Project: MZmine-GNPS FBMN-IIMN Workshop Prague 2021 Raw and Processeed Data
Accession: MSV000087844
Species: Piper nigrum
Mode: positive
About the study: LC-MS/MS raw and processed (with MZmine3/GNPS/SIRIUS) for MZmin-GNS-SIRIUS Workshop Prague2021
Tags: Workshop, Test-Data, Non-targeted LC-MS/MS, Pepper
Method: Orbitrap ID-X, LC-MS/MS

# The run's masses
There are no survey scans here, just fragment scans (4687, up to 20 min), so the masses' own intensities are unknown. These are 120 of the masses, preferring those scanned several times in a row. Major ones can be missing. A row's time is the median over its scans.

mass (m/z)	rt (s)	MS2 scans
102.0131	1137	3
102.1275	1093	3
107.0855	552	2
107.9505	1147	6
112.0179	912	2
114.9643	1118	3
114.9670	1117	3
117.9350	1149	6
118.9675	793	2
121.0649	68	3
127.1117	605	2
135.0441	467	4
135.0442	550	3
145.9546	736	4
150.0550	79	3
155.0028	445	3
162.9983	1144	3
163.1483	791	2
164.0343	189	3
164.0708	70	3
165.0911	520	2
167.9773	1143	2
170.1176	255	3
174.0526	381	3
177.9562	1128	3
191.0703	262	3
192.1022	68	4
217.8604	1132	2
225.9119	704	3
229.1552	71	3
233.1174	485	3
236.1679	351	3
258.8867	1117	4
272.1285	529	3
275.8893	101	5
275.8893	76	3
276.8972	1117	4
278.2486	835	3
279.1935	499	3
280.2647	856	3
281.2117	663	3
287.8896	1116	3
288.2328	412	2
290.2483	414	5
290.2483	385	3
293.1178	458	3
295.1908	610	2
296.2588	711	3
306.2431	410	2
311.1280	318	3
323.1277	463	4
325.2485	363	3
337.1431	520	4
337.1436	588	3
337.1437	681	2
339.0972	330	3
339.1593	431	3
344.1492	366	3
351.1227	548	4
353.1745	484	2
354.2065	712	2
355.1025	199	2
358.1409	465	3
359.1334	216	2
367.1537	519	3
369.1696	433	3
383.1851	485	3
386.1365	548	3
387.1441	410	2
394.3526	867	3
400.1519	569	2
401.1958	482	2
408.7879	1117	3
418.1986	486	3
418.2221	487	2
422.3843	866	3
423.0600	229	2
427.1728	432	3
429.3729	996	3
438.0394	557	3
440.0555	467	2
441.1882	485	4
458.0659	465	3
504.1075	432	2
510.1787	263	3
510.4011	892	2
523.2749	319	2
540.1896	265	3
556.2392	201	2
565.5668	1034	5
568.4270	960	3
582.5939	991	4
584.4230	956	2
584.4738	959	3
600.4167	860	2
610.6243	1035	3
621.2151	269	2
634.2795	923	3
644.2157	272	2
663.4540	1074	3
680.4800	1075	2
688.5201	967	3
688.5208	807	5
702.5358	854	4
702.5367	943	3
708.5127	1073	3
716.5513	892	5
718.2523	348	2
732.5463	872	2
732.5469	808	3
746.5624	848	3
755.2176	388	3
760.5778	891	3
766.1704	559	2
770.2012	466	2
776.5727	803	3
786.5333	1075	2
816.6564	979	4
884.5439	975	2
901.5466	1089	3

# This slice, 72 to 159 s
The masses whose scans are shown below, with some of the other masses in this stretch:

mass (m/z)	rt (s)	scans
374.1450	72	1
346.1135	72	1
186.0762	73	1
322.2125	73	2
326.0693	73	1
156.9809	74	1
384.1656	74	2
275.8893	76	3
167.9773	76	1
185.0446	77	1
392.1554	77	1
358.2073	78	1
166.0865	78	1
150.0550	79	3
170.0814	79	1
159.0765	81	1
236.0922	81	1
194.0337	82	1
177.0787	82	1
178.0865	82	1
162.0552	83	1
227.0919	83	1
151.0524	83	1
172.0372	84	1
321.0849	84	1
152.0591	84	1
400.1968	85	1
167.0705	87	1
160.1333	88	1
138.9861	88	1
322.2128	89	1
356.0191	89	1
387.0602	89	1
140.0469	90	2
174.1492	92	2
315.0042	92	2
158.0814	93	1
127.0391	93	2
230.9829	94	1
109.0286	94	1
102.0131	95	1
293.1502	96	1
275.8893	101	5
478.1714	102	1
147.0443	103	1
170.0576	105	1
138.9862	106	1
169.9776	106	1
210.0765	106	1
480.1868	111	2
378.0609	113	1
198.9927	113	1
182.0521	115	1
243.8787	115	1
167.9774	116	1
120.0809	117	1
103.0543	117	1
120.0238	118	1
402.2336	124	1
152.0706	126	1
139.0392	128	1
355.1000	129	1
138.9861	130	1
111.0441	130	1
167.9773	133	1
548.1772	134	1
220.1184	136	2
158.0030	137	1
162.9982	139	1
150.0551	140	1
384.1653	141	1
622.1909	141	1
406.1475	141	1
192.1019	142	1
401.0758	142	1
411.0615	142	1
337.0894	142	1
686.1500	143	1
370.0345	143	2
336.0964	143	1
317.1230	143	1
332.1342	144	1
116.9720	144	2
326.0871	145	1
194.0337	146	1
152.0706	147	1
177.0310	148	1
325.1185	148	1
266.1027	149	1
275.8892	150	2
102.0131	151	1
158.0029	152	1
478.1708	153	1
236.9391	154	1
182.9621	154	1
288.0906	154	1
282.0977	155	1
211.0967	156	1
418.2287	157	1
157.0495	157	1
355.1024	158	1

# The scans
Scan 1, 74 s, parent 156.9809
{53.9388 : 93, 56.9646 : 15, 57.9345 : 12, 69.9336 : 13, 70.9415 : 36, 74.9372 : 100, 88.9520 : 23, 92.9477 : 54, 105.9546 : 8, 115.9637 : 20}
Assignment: Likely inorganic or metal-containing ion. (p = 0.65)

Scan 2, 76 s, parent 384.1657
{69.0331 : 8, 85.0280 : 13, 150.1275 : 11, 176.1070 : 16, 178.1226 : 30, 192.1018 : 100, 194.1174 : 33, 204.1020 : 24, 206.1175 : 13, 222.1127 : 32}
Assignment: Tentative composition C18H26NO8+. (p = 0.83).
Assigned peaks:
  222.1127 C12H16NO3+
  206.1175 C12H16NO2+
  204.1020 C12H14NO2+
  194.1174 C11H16NO2+
  192.1018 C11H14NO2+
  178.1226 C11H16NO+
  176.1070 C11H14NO+
  150.1275 C10H16N+
  85.0280 C4H5O2+
  69.0331 C4H5O+

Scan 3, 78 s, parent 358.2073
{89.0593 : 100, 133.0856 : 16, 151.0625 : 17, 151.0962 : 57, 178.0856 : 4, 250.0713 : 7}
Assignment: Formula candidates: C14H32NO9+ 0.73. Top candidate: [M+NH4]+ of C14H28O9. Assuming C14H32NO9+: fragment formulas: 178.0856 C10H12NO2+, 151.0962 C6H15O4+, 133.0856 C6H13O3+, 89.0593 C4H9O2+.

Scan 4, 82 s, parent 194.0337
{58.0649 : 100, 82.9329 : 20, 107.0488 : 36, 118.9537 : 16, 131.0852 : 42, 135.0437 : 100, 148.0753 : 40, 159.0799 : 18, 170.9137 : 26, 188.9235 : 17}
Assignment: Small ions: 58.0649 C3H8N+.

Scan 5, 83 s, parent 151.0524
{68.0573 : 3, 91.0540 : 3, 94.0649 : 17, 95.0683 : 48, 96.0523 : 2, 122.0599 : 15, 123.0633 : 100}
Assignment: No confident match or formula.

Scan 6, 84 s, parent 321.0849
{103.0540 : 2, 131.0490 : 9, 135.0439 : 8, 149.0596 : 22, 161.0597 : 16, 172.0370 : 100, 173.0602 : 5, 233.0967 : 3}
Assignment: Formula candidates: C11H18N2O7P+ 0.50; C16H12F3N2O2+ 0.36; C16H14N2NaO4+ 0.08. Top candidate: [M+H]+ of C11H17N2O7P. Assuming C11H18N2O7P+: peaks explained: 172.0370 C3H11NO5P+, 161.0597 C10H9O2+, 149.0596 C9H9O2+, 135.0439 C8H7O2+, 131.0490 C9H7O+.

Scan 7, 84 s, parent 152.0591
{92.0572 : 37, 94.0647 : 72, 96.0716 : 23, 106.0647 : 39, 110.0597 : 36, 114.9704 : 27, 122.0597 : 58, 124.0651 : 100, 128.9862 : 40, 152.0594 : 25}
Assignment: Small ions: 122.0597 C7H8NO+, 110.0597 C6H8NO+, 106.0647 C7H8N+, 94.0647 C6H8N+.

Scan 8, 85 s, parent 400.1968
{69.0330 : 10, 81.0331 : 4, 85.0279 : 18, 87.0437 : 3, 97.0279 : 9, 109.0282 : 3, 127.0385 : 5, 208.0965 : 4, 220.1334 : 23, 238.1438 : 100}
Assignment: C19H30NO8+; most likely C19H29NO8 as [M+H]+. No structure assigned. (p = 0.89).
Assigned peaks:
  238.1438 C13H20NO3+
  220.1334 C13H18NO2+
  208.0965 C11H14NO3+
  127.0385 C6H7O3+
  97.0279 C5H5O2+
  85.0279 C4H5O2+
  69.0330 C4H5O+

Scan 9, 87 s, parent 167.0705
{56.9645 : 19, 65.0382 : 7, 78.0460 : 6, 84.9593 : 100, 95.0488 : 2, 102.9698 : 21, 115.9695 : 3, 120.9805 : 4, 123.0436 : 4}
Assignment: Ion formula C9H11O3+; adduct and structure open. May be an in-source fragment. Much of the strong signal is not assigned to this ion.

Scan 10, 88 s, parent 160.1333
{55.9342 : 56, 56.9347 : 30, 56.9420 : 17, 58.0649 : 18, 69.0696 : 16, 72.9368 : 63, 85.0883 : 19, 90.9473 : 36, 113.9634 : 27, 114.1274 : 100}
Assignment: Ion formula C8H18NO2+; adduct and structure open. Much of the strong signal is not assigned to this ion.

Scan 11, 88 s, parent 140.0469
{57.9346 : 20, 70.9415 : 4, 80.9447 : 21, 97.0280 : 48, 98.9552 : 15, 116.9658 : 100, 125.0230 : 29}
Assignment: Small ions: 125.0230 C6H5O3+, 97.0280 C5H5O2+.

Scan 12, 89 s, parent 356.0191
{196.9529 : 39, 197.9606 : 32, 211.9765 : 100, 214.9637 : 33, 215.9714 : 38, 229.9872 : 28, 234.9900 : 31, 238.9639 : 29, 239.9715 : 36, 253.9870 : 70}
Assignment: Likely inorganic or metal-containing ion. (p = 0.80)

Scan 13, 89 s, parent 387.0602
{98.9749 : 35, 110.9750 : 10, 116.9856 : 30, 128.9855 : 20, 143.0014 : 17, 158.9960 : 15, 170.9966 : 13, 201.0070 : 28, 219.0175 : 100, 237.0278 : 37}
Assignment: Reads as calcium adduct ion (CaC15H18NO7Na+). (p = 0.51)

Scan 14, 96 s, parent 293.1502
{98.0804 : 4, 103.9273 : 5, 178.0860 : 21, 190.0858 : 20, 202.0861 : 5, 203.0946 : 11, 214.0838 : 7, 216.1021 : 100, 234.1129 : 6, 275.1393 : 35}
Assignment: Reads as calcium adduct ion (CaC9H25N4O4+). (p = 0.59)

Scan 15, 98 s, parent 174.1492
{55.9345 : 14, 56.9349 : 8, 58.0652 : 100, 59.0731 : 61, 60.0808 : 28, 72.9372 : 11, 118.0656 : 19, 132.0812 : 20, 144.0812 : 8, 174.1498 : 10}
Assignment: C9H20NO2+; most likely C9H19NO2 as [M+H]+. No structure assigned. (p = 0.77).
Ranked candidates for C9H19NO2 [M+H]+:
  [(1S)-1-carboxy-3-methylbutyl]-trimethylazanium, CC(C)CC(C(=O)[O-])[N+](C)(C)C, p=0.10
  none of these, p=0.90
Assigned peaks:
  174.1498 C9H20NO2+ precursor
  60.0808 C3H10N+
  58.0652 C3H8N+

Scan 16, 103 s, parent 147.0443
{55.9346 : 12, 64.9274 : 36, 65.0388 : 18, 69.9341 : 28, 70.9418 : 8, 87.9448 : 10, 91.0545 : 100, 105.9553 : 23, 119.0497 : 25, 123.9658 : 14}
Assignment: Tentative composition C9H7O2+. The call may need more than this one scan. (p = 0.84).
Assigned peaks:
  119.0497 C8H7O+ (CO lost)
  91.0545 C7H7+ (C2O2 lost)
  65.0388 C5H5+ (C4H2O2 lost)

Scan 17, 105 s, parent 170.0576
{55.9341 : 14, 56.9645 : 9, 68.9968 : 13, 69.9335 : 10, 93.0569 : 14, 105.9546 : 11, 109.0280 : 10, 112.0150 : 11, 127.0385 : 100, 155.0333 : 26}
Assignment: Small ions: 127.0385 C6H7O3+, 109.0280 C6H5O2+.

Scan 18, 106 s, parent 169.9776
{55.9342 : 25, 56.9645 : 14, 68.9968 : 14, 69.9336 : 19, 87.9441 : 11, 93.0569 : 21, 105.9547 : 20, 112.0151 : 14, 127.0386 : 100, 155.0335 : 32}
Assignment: Unknown.

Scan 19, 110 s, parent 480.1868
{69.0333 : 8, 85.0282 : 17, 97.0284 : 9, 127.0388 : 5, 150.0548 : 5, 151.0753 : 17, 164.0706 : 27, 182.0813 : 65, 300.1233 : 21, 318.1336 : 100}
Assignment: C23H30NO10+; most likely C23H29NO10 as [M+H]+. No structure assigned. (p = 0.71).
Assigned peaks:
  318.1336 C17H20NO5+
  300.1233 C17H18NO4+
  182.0813 C9H12NO3+
  164.0706 C9H10NO2+
  151.0753 C9H11O2+
  150.0548 C8H8NO2+
  127.0388 C6H7O3+
  97.0284 C5H5O2+
  85.0282 C4H5O2+
  69.0333 C4H5O+

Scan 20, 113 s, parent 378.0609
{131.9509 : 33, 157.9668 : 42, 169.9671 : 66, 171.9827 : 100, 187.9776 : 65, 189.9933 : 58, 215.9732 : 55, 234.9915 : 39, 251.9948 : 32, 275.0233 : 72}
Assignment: Likely inorganic or metal-containing ion. (p = 0.80)

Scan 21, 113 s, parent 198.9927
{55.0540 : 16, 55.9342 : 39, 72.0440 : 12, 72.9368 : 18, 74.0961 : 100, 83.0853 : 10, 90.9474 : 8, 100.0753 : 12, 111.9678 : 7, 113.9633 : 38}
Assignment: Reads as iron adduct ion (FeC6H9NO3+). (p = 0.84)

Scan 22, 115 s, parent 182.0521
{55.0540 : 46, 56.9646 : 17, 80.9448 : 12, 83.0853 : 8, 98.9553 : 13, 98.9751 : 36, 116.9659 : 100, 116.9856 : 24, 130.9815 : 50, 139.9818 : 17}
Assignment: No annotation.

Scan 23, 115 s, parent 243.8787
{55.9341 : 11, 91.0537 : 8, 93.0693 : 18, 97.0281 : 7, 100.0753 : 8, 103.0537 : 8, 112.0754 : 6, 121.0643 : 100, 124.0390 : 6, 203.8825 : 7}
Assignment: Unknown.

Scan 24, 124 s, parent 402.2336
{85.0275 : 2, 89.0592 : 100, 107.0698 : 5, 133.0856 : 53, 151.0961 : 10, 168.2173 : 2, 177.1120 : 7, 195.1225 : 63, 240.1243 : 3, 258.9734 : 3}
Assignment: Formula candidates: C16H36NO10+ 0.71. Top candidate: [M+NH4]+ of C16H32O10. Assuming C16H36NO10+: fragment formulas: 195.1225 C8H19O5+, 177.1120 C8H17O4+, 151.0961 C6H15O4+, 133.0856 C6H13O3+, 107.0698 C4H11O3+, 89.0592 C4H9O2+.

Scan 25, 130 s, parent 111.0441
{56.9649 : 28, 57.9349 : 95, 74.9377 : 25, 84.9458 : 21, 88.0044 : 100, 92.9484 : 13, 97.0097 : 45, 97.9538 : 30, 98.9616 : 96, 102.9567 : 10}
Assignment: Tentative composition C6H7O2+. The call may need more than this one scan. Much of the strong signal is not assigned to this ion.

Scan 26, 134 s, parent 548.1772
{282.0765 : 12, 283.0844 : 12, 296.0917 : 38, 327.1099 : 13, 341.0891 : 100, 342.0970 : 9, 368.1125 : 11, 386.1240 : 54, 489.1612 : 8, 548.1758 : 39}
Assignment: Neutral losses: C6H10O5 to 386.1240, C6H12O6 to 368.1125.

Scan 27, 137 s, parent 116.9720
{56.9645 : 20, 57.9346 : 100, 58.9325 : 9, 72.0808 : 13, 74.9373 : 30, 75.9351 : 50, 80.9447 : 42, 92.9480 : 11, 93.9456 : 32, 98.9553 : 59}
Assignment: Likely inorganic or metal-containing ion. (p = 0.80)

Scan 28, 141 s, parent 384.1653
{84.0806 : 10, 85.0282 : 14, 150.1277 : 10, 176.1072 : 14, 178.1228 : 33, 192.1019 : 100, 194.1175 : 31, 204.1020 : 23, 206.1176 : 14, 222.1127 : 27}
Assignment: Tentative composition C18H26NO8+. (p = 0.83).
Assigned peaks:
  222.1127 C12H16NO3+
  206.1176 C12H16NO2+
  204.1020 C12H14NO2+
  194.1175 C11H16NO2+
  192.1019 C11H14NO2+
  178.1228 C11H16NO+
  176.1072 C11H14NO+
  150.1277 C10H16N+
  85.0282 C4H5O2+
  84.0806 C5H10N+

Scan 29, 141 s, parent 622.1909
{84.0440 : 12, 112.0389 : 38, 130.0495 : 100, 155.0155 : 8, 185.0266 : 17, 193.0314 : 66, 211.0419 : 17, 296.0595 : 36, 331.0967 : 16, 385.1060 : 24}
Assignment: Small ions: 130.0495 C5H8NO3+, 112.0389 C5H6NO2+, 84.0440 C4H6NO+.

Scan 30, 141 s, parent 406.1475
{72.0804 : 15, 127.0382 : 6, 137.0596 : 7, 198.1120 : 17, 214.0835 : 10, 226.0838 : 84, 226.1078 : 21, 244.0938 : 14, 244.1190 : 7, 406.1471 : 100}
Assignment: Tentative composition C18H25NNaO8+. Another ion of the same compound would help confirm this. (p = 0.81).
Assigned peaks:
  406.1471 C18H25NNaO8+ precursor
  244.0938 C12H15NNaO3+
  226.0838 C12H13NNaO2+
  214.0835 C11H13NNaO2+
  198.1120 C10H16NO3+
  137.0596 C8H9O2+
  127.0382 C6H7O3+
  72.0804 C4H10N+

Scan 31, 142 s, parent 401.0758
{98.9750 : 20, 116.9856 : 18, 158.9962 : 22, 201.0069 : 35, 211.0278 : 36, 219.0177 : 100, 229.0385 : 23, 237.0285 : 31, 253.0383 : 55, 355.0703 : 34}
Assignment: Likely metal adduct ion. (p = 0.64)

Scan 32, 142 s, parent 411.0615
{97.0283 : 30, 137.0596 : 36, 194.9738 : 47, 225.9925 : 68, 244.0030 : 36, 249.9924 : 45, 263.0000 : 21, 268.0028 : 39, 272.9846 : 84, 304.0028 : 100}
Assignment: Reads as iron adduct ion (FeC16H21NO8+). (p = 0.67)

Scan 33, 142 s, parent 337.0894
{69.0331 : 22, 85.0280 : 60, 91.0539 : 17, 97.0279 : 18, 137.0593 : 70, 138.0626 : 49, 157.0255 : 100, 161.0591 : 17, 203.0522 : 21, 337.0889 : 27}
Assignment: C14H18NaO8+; most likely C14H18O8 as [M+Na]+. No structure assigned. Another ion of the same compound would help confirm this. (p = 0.78).
Assigned peaks:
  337.0889 C14H18NaO8+ precursor
  203.0522 C6H12NaO6+
  161.0591 C10H9O2+
  157.0255 C8H6NaO2+
  137.0593 C8H9O2+
  97.0279 C5H5O2+
  91.0539 C7H7+
  85.0280 C4H5O2+
  69.0331 C4H5O+

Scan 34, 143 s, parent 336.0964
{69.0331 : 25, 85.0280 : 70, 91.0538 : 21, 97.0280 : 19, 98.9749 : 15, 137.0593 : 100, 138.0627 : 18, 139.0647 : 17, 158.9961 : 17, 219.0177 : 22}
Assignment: Small ions: 97.0280 C5H5O2+, 91.0538 C7H7+, 85.0280 C4H5O2+, 69.0331 C4H5O+.

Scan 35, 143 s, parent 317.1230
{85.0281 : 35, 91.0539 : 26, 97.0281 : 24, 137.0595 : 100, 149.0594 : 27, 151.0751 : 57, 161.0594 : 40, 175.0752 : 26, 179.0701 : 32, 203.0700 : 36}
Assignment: Tentatively Hydroxytyrosol 1-O-glucoside, OCC1OC(OCCc2ccc(O)c(O)c2)C(O)C(O)C1O or a related isomer (C14H20O8, [M+H]+). (p = 0.56).
Ranked candidates for C14H20O8 [M+H]+:
  Hydroxytyrosol 1-O-glucoside, OCC1OC(OCCc2ccc(O)c(O)c2)C(O)C(O)C1O, p=0.11
  none of these, p=0.89
Assigned peaks:
  203.0700 C12H11O3+
  179.0701 C10H11O3+
  175.0752 C11H11O2+
  161.0594 C10H9O2+
  151.0751 C9H11O2+
  149.0594 C9H9O2+
  137.0595 C8H9O2+
  97.0281 C5H5O2+
  91.0539 C7H7+
  85.0281 C4H5O2+

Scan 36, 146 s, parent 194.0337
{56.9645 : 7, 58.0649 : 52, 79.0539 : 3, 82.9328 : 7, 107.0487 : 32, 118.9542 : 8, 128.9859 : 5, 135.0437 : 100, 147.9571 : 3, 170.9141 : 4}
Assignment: Small ions: 58.0649 C3H8N+.

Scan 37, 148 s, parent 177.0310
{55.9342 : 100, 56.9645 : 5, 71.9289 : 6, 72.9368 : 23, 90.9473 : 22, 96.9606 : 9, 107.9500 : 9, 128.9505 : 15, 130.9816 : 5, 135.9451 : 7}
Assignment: Likely inorganic or metal-containing ion. (p = 0.80)

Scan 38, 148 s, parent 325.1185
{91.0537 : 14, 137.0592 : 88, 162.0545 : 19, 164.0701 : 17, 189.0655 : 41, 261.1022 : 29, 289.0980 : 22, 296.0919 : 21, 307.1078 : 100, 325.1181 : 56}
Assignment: [M+H]+ of C18H16N2O4; best candidate, uncertain: Oc1cc2c(cc1O)C(C1=NCCc3cc(O)c(O)cc31)=NCC2. (p = 0.62).
Ranked candidates for C18H16N2O4 [M+H]+:
  Oc1cc2c(cc1O)C(C1=NCCc3cc(O)c(O)cc31)=NCC2, p=0.62
  none of these, p=0.38
Assigned peaks:
  325.1181 C18H17N2O4+ precursor
  307.1078 C18H15N2O3+ (H2O lost)
  296.0919 C17H14NO4+ (CH3N lost)
  261.1022 C17H13N2O+ (CH2O2 + H2O lost)
  189.0655 C10H9N2O2+
  164.0701 C9H10NO2+
  162.0545 C9H8NO2+
  137.0592 C8H9O2+
  91.0537 C7H7+

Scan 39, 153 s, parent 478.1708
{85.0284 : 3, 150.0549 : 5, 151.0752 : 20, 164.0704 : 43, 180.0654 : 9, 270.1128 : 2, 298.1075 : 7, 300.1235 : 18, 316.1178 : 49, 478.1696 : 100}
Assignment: Tentative composition C23H28NO10+. (p = 0.66).
Assigned peaks:
  478.1696 C23H28NO10+ precursor
  316.1178 C17H18NO5+
  298.1075 C17H16NO4+
  270.1128 C16H16NO3+
  180.0654 C9H10NO3+
  164.0704 C9H10NO2+
  151.0752 C9H11O2+
  150.0549 C8H8NO2+
  85.0284 C4H5O2+

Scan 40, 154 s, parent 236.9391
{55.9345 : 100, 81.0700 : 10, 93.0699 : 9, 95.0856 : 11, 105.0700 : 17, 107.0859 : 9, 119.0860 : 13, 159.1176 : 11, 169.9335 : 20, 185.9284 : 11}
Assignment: Likely inorganic or metal-containing ion. This scan alone may not settle the call. (p = 0.78)

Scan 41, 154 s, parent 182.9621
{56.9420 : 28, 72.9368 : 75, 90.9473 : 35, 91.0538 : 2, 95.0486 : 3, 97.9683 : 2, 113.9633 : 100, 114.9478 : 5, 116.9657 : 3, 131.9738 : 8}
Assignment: Likely inorganic or metal-containing ion. (p = 0.80)

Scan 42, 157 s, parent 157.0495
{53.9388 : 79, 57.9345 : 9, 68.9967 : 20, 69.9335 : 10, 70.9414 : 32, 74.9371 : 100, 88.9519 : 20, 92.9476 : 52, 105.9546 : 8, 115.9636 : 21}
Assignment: Likely inorganic or metal-containing ion. (p = 0.80)

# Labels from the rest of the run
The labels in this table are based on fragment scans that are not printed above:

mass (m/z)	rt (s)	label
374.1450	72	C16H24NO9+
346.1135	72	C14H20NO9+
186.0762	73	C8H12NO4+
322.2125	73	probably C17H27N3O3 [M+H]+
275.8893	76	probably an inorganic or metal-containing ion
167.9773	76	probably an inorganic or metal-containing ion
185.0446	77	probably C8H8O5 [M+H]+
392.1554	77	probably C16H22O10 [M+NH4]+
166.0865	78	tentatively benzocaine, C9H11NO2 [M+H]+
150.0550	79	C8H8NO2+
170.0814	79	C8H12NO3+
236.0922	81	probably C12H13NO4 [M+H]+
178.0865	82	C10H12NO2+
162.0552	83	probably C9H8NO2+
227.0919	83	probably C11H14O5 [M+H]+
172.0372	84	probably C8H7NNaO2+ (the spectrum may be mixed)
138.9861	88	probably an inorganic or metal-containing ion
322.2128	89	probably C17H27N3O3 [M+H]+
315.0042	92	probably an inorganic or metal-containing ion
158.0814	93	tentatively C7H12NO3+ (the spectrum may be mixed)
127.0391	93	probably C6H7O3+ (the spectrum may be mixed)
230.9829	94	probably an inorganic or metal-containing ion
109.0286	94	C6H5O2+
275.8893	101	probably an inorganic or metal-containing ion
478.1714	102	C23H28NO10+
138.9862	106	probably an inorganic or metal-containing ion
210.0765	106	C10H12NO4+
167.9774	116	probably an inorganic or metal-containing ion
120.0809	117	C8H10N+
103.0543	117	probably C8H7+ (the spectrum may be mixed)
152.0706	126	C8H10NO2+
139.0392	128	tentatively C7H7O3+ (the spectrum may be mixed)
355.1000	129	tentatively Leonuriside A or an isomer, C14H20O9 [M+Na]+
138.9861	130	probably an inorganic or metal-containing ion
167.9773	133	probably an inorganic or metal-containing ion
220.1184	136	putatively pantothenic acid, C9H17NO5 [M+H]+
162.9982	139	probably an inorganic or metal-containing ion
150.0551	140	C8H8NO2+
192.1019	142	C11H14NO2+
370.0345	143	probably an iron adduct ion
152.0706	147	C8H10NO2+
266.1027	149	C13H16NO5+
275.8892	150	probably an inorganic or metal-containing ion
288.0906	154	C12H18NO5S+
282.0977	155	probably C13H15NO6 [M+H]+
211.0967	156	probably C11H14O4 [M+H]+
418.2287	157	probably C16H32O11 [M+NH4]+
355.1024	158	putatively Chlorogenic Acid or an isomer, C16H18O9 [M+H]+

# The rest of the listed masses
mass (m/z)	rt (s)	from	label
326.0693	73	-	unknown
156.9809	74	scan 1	probably an inorganic or metal-containing ion
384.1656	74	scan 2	tentatively C18H26NO8+
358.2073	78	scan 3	unknown
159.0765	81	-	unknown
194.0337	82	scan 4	unknown
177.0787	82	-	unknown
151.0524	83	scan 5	unknown
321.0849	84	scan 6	unknown
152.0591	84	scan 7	unknown
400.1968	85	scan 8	probably C19H29NO8 [M+H]+
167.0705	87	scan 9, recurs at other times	probably C9H11O3+ (the spectrum may be mixed) (perhaps background, or a peak's tail)
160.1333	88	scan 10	probably C8H18NO2+ (the spectrum may be mixed)
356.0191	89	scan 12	probably an inorganic or metal-containing ion
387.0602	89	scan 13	probably a calcium adduct ion
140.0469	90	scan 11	unknown
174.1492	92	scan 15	probably C9H19NO2 [M+H]+
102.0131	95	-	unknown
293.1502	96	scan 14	probably a calcium adduct ion
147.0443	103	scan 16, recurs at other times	tentatively C9H7O2+ (perhaps background, or a peak's tail)
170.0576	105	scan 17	unknown
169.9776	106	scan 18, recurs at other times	unknown (perhaps background, or a peak's tail)
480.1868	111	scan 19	probably C23H29NO10 [M+H]+
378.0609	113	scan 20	probably an inorganic or metal-containing ion
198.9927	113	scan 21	probably an iron adduct ion
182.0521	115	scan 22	unknown
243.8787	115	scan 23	unknown
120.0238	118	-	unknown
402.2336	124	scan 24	unknown
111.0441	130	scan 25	tentatively C6H7O2+ (the spectrum may be mixed)
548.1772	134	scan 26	unknown
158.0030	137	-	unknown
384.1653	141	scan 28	tentatively C18H26NO8+
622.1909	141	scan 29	unknown
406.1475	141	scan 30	tentatively C18H25NNaO8+
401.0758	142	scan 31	probably a metal adduct ion
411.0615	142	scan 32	probably an iron adduct ion
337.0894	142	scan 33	probably C14H18O8 [M+Na]+
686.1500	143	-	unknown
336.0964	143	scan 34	unknown
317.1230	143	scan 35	tentatively Hydroxytyrosol 1-O-glucoside or an isomer, C14H20O8 [M+H]+
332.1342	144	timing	probably [M+NH4]+ of the molecule that gives 337.0894 (C14H18O8)
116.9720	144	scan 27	probably an inorganic or metal-containing ion
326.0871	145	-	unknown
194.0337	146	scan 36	unknown
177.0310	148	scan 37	probably an inorganic or metal-containing ion
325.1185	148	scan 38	tentatively Oc1cc2c(cc1O)C(C1=NCCc3cc(O)c(O)cc31)=NCC2, C18H16N2O4 [M+H]+
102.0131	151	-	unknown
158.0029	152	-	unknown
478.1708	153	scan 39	tentatively C23H28NO10+
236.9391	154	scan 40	probably an inorganic or metal-containing ion
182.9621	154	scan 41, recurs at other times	probably an inorganic or metal-containing ion (perhaps background, or a peak's tail)
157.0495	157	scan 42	probably an inorganic or metal-containing ion

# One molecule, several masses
- At 142 s, 2 masses probably come from one molecule, C14H18O8: 337.0894 [M+Na]+ and 332.1342 [M+NH4]+.